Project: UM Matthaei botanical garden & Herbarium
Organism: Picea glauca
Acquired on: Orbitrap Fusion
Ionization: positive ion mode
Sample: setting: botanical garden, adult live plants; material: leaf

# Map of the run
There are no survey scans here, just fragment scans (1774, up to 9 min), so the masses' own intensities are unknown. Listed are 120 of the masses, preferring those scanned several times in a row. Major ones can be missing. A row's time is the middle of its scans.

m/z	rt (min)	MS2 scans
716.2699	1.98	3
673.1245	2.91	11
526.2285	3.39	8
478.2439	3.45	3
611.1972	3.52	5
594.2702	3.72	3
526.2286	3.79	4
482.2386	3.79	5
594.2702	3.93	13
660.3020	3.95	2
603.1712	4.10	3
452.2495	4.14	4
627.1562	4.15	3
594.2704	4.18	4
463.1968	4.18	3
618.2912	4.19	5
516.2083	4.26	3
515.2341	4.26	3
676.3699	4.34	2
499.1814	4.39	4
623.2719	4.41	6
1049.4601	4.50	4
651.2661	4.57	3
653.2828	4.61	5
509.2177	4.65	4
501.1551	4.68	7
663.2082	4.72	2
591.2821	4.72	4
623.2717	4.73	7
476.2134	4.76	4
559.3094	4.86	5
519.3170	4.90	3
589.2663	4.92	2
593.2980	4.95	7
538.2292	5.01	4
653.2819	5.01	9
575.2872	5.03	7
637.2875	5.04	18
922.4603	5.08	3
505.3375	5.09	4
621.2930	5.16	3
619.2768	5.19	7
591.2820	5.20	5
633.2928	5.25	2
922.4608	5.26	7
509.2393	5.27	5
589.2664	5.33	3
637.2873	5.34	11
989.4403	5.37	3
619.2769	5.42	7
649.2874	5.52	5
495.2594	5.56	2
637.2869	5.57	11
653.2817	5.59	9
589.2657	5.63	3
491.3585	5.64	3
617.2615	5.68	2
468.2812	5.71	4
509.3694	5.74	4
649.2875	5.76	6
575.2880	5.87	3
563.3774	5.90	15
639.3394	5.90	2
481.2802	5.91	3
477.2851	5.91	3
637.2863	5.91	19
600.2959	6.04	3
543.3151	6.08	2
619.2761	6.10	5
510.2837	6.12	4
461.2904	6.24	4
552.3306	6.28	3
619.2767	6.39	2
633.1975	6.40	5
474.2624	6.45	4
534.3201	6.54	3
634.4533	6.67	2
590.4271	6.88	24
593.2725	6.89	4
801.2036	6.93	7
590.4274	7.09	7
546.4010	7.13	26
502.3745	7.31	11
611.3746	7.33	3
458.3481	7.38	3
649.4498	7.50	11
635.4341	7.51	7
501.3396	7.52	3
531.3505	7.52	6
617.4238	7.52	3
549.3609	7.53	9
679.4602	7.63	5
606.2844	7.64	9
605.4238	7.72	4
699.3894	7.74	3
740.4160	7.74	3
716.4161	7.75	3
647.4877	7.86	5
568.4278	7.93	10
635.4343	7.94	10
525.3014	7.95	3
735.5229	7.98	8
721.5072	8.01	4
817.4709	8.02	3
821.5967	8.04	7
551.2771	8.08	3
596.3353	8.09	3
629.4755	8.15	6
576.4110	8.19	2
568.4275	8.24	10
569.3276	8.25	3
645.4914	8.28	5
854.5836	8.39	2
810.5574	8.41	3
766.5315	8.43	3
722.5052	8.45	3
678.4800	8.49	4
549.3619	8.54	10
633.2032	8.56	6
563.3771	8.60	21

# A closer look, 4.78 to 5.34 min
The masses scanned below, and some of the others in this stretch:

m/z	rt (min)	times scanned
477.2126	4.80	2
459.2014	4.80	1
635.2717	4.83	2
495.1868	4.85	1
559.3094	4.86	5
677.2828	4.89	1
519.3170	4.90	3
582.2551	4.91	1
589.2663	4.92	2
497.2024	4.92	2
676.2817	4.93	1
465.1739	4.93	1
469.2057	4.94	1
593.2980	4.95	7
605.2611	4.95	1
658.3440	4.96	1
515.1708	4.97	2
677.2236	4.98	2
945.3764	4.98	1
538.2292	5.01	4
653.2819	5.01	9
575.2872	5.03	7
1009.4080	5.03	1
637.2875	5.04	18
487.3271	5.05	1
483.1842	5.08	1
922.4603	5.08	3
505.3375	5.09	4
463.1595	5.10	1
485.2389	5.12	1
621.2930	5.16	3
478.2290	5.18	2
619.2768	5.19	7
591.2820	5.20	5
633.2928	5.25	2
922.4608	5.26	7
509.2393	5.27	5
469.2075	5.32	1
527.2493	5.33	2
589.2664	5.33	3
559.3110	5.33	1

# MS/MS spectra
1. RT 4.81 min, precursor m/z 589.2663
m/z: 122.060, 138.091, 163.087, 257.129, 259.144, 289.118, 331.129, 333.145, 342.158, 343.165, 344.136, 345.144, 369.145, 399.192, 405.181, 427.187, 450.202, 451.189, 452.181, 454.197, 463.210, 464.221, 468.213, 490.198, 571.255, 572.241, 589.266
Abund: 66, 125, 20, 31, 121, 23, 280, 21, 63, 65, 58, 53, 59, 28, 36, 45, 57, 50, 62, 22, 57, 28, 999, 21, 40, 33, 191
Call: Likely formula C32H36N4O7 ([M+H]+, ion C32H37N4O7+). Likely class: Tetrapyrroles and derivatives.
Assigned peaks: 122.060 C7H8NO+ | 138.091 C8H12NO+ | 259.144 C15H19N2O2+ | 331.129 C17H19N2O5+ | 343.165 C19H23N2O4+ | 345.144 C18H21N2O5+ | 369.145 C20H21N2O5+ | 427.187 C23H27N2O6+ | 450.202 C25H28N3O5+ | 452.181 C24H26N3O6+ | 468.213 C25H30N3O6+ | 589.266 precursor

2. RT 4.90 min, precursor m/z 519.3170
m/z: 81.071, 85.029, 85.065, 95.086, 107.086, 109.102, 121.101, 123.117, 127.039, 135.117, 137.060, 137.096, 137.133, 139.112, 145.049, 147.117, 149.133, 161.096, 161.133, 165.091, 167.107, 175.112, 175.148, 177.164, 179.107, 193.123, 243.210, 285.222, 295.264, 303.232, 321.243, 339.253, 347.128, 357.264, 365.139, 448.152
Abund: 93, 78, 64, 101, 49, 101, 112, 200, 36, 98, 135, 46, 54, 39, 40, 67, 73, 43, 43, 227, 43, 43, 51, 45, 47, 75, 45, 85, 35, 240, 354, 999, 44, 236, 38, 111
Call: Tentative composition C26H47O10+.
Assigned peaks: 81.071 C6H9+ | 85.029 C4H5O2+ | 85.065 C5H9O+ | 95.086 C7H11+ | 107.086 C8H11+ | 109.102 C8H13+ | 121.101 C9H13+ | 123.117 C9H15+ | 135.117 C10H15+ | 137.060 C8H9O2+ | 137.096 C9H13O+ | 137.133 C10H17+ | 147.117 C11H15+ | 149.133 C11H17+ | 161.096 C11H13O+ | 161.133 C12H17+ | 165.091 C10H13O2+ | 167.107 C10H15O2+ | 175.112 C12H15O+ | 175.148 C13H19+ | 177.164 C13H21+ | 179.107 C11H15O2+ | 193.123 C12H17O2+ | 243.210 C18H27+ | 285.222 C20H29O+ | 321.243 C20H33O3+ | 339.253 C20H35O4+ | 357.264 C20H37O5+

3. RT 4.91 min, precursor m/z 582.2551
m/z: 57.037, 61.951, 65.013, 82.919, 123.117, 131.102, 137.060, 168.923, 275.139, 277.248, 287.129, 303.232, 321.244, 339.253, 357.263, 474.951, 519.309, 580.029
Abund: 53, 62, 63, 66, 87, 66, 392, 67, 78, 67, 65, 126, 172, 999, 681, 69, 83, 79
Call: Likely formula C28H36O12 ([M+NH4]+, ion C28H40NO12+). This scan alone may not settle the call.
Assigned peaks: 123.117 C9H15+ | 137.060 C8H9O2+ | 287.129 C17H19O4+ | 303.232 C20H31O2+ | 321.244 C20H33O3+ | 339.253 C20H35O4+

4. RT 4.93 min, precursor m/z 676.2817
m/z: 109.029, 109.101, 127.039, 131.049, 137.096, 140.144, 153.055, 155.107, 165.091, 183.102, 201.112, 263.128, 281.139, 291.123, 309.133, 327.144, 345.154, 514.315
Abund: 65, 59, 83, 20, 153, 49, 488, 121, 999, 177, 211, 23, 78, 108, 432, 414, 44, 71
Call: Tentative composition C30H46NO16+.
Assigned peaks: 109.029 C6H5O2+ | 109.101 C8H13+ | 127.039 C6H7O3+ | 137.096 C9H13O+ | 153.055 C8H9O3+ | 155.107 C9H15O2+ | 165.091 C10H13O2+ | 183.102 C10H15O3+ | 201.112 C10H17O4+ | 281.139 C15H21O5+ | 291.123 C16H19O5+ | 309.133 C16H21O6+ | 327.144 C16H23O7+ | 345.154 C16H25O8+

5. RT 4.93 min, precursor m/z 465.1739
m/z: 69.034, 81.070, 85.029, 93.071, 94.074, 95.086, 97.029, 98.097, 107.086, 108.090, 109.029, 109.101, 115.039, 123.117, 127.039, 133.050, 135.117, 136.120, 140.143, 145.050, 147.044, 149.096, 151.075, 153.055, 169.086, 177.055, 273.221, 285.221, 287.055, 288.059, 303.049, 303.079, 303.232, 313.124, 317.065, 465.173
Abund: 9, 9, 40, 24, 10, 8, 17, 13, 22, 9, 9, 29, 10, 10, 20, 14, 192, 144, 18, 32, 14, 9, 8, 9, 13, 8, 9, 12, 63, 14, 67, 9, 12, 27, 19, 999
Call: Likely formula C21H30O10 ([M+Na]+, ion C21H30NaO10+). This scan alone may not settle the call.
Assigned peaks: 69.034 C4H5O+ | 81.070 C6H9+ | 85.029 C4H5O2+ | 93.071 C7H9+ | 95.086 C7H11+ | 97.029 C5H5O2+ | 107.086 C8H11+ | 109.029 C6H5O2+ | 109.101 C8H13+ | 115.039 C5H7O3+ | 123.117 C9H15+ | 127.039 C6H7O3+ | 133.050 C5H9O4+ | 135.117 C10H15+ | 145.050 C6H9O4+ | 147.044 C9H7O2+ | 149.096 C10H13O+ | 151.075 C9H11O2+ | 153.055 C8H9O3+ | 169.086 C9H13O3+ | 177.055 C10H9O3+ | 303.049 C13H12NaO7+ | 465.173 precursor

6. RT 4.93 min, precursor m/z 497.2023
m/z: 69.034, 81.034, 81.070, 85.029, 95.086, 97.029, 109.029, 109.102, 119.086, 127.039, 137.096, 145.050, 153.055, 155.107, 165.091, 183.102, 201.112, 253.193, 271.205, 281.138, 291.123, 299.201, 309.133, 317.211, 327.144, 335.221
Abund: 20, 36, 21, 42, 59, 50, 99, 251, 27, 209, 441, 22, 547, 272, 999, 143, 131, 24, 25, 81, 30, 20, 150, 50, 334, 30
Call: Ion formula C24H33O11+; adduct and structure open. Likely class: Saccharolipids.
Assigned peaks: 85.029 C4H5O2+ | 95.086 C7H11+ | 97.029 C5H5O2+ | 109.029 C6H5O2+ | 109.102 C8H13+ | 127.039 C6H7O3+ | 137.096 C9H13O+ | 153.055 C8H9O3+ | 155.107 C9H15O2+ | 165.091 C10H13O2+ | 183.102 C10H15O3+ | 201.112 C10H17O4+ | 281.138 C15H21O5+ | 309.133 C16H21O6+ | 317.211 C20H29O3+ | 327.144 C16H23O7+

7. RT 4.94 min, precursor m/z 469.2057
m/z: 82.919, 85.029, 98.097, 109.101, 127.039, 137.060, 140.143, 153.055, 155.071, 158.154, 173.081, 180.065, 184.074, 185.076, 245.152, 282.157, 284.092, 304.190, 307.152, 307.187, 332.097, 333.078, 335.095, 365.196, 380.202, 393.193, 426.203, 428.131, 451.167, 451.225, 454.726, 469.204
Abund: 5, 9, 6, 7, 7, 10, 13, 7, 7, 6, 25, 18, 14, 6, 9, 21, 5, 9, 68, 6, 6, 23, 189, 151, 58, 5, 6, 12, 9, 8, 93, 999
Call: Likely formula C21H34O10 ([M+Na]+, ion C21H34NaO10+). This scan alone may not settle the call.
Assigned peaks: 85.029 C4H5O2+ | 137.060 C8H9O2+ | 173.081 C8H13O4+ | 245.152 C14H22NaO2+ | 307.152 C15H24NaO5+ | 333.078 C11H18NaO10+ | 335.095 C11H20NaO10+ | 365.196 C20H29O6+ | 469.204 precursor

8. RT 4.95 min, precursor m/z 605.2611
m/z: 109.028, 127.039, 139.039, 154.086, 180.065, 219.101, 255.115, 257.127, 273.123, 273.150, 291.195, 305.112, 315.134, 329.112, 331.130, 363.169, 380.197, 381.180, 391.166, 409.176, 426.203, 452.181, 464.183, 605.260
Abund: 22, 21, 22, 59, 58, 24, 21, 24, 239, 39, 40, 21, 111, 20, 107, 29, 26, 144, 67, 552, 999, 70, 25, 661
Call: Tentative composition C32H37N4O8+.
Assigned peaks: 154.086 C8H12NO2+ | 180.065 C9H10NO3+ | 273.123 C15H17N2O3+ | 315.134 C17H19N2O4+ | 331.130 C17H19N2O5+ | 381.180 C22H25N2O4+ | 391.166 C23H23N2O4+ | 409.176 C23H25N2O5+ | 426.203 C23H28N3O5+ | 452.181 C24H26N3O6+ | 605.260 precursor

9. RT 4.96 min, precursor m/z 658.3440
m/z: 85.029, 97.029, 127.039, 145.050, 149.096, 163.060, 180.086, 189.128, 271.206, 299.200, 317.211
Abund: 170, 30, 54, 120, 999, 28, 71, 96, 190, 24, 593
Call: Likely formula C32H48O13 ([M+NH4]+, ion C32H52NO13+). Likely class: Prenol lipids.
Assigned peaks: 85.029 C4H5O2+ | 127.039 C6H7O3+ | 145.050 C6H9O4+ | 149.096 C10H13O+ | 180.086 C6H14NO5+ | 189.128 C13H17O+ | 271.206 C19H27O+ | 317.211 C20H29O3+

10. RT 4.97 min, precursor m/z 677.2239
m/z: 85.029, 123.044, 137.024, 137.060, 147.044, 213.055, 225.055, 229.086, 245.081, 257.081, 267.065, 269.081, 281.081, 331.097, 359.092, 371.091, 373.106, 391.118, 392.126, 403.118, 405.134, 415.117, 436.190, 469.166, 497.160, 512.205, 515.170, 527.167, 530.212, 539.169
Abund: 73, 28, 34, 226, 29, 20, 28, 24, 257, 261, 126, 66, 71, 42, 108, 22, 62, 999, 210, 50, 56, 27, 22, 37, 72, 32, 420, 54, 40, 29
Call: Likely formula C36H36O13 ([M+H]+, ion C36H37O13+).
Assigned peaks: 85.029 C4H5O2+ | 137.060 C8H9O2+ | 245.081 C14H13O4+ | 257.081 C15H13O4+ | 267.065 C16H11O4+ | 269.081 C16H13O4+ | 281.081 C17H13O4+ | 331.097 C21H15O4+ | 359.092 C22H15O5+ | 373.106 C23H17O5+ | 391.118 C23H19O6+ | 392.126 C23H20O6+• | 403.118 C24H19O6+ | 405.134 C24H21O6+ | 497.160 C30H25O7+ | 515.170 C30H27O8+

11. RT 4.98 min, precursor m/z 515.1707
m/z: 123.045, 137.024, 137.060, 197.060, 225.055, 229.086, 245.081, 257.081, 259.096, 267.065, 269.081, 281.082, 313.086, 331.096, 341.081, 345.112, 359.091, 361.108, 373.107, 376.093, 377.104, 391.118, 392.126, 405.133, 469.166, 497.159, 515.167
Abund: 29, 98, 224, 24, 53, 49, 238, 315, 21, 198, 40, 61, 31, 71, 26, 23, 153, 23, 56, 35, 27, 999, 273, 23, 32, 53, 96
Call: Likely formula C30H26O8 ([M+H]+, ion C30H27O8+). Likely class: 2-arylbenzofuran flavonoids.
Assigned peaks: 137.024 C7H5O3+ | 137.060 C8H9O2+ | 225.055 C14H9O3+ | 229.086 C14H13O3+ | 245.081 C14H13O4+ | 257.081 C15H13O4+ | 267.065 C16H11O4+ | 269.081 C16H13O4+ | 281.082 C17H13O4+ | 331.096 C21H15O4+ | 359.091 C22H15O5+ | 373.107 C23H17O5+ | 391.118 C23H19O6+ | 392.126 C23H20O6+• | 497.159 C30H25O7+ | 515.167 precursor

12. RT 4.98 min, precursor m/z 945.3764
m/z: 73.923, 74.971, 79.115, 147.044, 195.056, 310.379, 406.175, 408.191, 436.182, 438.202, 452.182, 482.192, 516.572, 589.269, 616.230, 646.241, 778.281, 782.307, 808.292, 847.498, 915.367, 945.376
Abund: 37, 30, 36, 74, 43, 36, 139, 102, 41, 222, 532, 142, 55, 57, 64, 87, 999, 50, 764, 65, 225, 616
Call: Tentative composition C48H57N4O16+. This ion alone may not settle the call.
Assigned peaks: 147.044 C9H7O2+ | 195.056 C12H7N2O+ | 406.175 C23H24N3O4+ | 408.191 C23H26N3O4+ | 438.202 C24H28N3O5+ | 452.182 C24H26N3O6+ | 616.230 C33H34N3O9+ | 778.281 C39H44N3O14+ | 782.307 C46H44N3O9+ | 808.292 C40H46N3O15+ | 915.367 C47H55N4O15+ | 945.376 precursor

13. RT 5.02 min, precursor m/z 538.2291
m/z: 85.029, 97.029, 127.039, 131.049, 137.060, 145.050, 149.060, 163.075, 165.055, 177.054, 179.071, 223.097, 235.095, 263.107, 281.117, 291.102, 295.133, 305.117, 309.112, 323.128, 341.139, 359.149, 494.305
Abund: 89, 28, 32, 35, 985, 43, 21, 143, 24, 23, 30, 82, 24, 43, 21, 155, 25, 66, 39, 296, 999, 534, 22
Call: [M+NH4]+ of C26H32O11; a weak lead is Matairesinoside, COc1cc(CC2COC(=O)C2Cc2ccc(OC3OC(CO)C(O)C(O)C3O)c(OC)c2)ccc1O or something close to it. Likely class: Lignan glycosides.
Assigned peaks: 85.029 C4H5O2+ | 137.060 C8H9O2+ | 145.050 C6H9O4+ | 163.075 C10H11O2+ | 223.097 C12H15O4+ | 263.107 C18H15O2+ | 291.102 C19H15O3+ | 341.139 C20H21O5+ | 359.149 C20H23O6+

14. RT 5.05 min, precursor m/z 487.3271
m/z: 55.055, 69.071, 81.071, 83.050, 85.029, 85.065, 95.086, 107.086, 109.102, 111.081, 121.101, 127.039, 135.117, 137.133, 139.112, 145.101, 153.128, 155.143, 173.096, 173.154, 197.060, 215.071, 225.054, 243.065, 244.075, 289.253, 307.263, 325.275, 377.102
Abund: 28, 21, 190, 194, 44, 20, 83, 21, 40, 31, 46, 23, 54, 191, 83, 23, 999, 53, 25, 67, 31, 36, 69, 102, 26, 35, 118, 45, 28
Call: Tentative composition C26H47O8+.
Assigned peaks: 81.071 C6H9+ | 83.050 C5H7O+ | 85.029 C4H5O2+ | 95.086 C7H11+ | 109.102 C8H13+ | 121.101 C9H13+ | 135.117 C10H15+ | 137.133 C10H17+ | 139.112 C9H15O+ | 153.128 C10H17O+ | 155.143 C10H19O+ | 173.154 C10H21O2+ | 307.263 C20H35O2+ | 325.275 C20H37O3+
Candidates for C26H48O9 [M+H-H2O]+, with the chance of each: 18% Rha-C10-C10, CCCCCCCC(CC(=O)O)OC(=O)CC(CCCCCCC)OC1OC(C)C(O)C(O)C1O | 82% something else

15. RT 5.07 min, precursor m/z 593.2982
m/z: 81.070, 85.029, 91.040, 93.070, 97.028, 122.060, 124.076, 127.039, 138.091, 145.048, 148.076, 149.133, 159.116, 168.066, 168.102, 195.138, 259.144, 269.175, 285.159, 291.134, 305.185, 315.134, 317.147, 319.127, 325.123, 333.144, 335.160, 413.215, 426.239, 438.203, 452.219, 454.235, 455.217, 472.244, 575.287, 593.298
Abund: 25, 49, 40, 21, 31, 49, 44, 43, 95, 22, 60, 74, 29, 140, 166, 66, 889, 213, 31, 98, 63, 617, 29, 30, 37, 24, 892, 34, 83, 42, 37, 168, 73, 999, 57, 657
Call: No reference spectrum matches. Formula candidates: C32H41N4O7+ 0.18. Fragments with one fitting formula: 168.066 C8H10NO3+, 149.133 C11H17+, 138.091 C8H12NO+.

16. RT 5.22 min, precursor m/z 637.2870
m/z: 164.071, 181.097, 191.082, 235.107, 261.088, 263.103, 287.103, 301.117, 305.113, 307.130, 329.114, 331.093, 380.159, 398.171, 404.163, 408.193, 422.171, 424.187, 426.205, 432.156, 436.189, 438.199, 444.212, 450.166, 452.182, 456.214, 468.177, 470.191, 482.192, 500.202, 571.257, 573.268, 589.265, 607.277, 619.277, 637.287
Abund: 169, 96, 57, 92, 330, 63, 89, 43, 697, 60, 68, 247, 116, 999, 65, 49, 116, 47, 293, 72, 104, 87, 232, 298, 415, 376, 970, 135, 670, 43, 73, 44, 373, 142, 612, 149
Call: Tentative composition C33H41N4O9+. This ion alone may not settle the call.
Assigned peaks: 164.071 C9H10NO2+ | 181.097 C9H13N2O2+ | 191.082 C10H11N2O2+ | 235.107 C12H15N2O3+ | 261.088 C13H13N2O4+ | 263.103 C13H15N2O4+ | 287.103 C15H15N2O4+ | 301.117 C16H17N2O4+ | 305.113 C15H17N2O5+ | 307.130 C15H19N2O5+ | 329.114 C17H17N2O5+ | 331.093 C16H15N2O6+ | 398.171 C21H24N3O5+ | 408.193 C23H26N3O4+ | 422.171 C23H24N3O5+ | 424.187 C23H26N3O5+ | 432.156 C24H22N3O5+ | 444.212 C23H30N3O6+ | 450.166 C24H24N3O6+ | 452.182 C24H26N3O6+ | 456.214 C24H30N3O6+ | 468.177 C24H26N3O7+ | 470.191 C24H28N3O7+ | 482.192 C25H28N3O7+ | 500.202 C25H30N3O8+ | 571.257 C32H35N4O6+ | 589.265 C32H37N4O7+ | 607.277 C32H39N4O8+ | 619.277 C33H39N4O8+ | 637.287 precursor

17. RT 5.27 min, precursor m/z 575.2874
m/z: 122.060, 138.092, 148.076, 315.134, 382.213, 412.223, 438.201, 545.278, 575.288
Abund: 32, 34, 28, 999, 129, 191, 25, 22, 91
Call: Tentative composition C32H39N4O6+. This scan alone may not settle the call.
Assigned peaks: 315.134 C17H19N2O4+ | 382.213 C22H28N3O3+ | 412.223 C23H30N3O4+ | 575.288 precursor

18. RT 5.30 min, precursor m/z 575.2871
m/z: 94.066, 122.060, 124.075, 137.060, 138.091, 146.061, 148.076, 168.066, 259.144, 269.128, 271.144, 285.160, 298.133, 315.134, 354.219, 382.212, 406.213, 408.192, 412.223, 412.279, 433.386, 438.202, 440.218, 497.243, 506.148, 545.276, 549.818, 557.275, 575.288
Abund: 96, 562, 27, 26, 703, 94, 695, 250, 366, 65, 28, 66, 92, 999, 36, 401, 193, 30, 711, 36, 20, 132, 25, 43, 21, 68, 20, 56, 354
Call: Likely formula C32H38N4O6 ([M+H]+, ion C32H39N4O6+).
Assigned peaks: 94.066 C6H8N+ | 122.060 C7H8NO+ | 138.091 C8H12NO+ | 146.061 C9H8NO+ | 148.076 C9H10NO+ | 168.066 C8H10NO3+ | 259.144 C15H19N2O2+ | 269.128 C16H17N2O2+ | 285.160 C17H21N2O2+ | 298.133 C20H16N3+ | 315.134 C17H19N2O4+ | 382.212 C22H28N3O3+ | 406.213 C24H28N3O3+ | 412.223 C23H30N3O4+ | 438.202 C24H28N3O5+ | 545.276 C31H37N4O5+ | 557.275 C32H37N4O5+ | 575.288 precursor
Candidates for C32H38N4O6 [M+H]+, with the chance of each: 10% CC(C)CC(NC(=O)c1ccc(N(C)C)cc1)C(=O)N1CCC2C1C(=O)CN2C(=O)C1=COC(Cc2ccccc2)O1 | 90% something else

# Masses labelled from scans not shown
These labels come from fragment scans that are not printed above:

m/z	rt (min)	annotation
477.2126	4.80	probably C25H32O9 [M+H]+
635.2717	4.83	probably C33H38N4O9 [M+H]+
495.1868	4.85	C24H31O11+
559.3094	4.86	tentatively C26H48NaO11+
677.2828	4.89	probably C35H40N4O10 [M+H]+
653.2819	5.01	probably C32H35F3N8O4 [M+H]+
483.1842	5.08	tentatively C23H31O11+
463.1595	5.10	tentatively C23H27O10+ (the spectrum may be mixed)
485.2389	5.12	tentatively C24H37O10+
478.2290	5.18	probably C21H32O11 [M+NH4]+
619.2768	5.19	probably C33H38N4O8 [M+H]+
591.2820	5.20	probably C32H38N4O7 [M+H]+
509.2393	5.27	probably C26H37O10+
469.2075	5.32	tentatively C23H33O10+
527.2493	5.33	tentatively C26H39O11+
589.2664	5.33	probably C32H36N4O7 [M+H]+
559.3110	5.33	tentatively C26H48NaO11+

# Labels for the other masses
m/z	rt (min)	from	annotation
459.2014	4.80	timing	probably [M+H-H2O]+ of the molecule that gives 477.2126 (C25H32O9)
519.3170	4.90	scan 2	tentatively C26H47O10+
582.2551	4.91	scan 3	probably C28H36O12 [M+NH4]+
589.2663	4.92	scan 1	probably C32H36N4O7 [M+H]+
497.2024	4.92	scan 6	C24H33O11+
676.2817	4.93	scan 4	tentatively C30H46NO16+
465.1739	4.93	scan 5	probably C21H30O10 [M+Na]+
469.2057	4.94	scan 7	probably C21H34O10 [M+Na]+
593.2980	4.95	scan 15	unknown
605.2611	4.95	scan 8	tentatively C32H37N4O8+
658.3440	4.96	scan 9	probably C32H48O13 [M+NH4]+
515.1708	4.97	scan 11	probably C30H26O8 [M+H]+
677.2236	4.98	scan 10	probably C36H36O13 [M+H]+
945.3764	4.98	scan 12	tentatively C48H57N4O16+
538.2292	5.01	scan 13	tentatively Matairesinoside or an isomer, C26H32O11 [M+NH4]+
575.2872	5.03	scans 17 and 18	probably C32H38N4O6 [M+H]+
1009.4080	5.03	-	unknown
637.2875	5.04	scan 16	tentatively C33H41N4O9+
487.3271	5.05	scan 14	tentatively C26H47O8+
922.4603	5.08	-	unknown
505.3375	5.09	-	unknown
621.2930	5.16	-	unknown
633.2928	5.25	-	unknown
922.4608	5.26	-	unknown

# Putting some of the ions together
- At 4.80 min, 2 masses probably come from one molecule, C25H32O9: 477.2126 [M+H]+ and 459.2014 [M+H-H2O]+.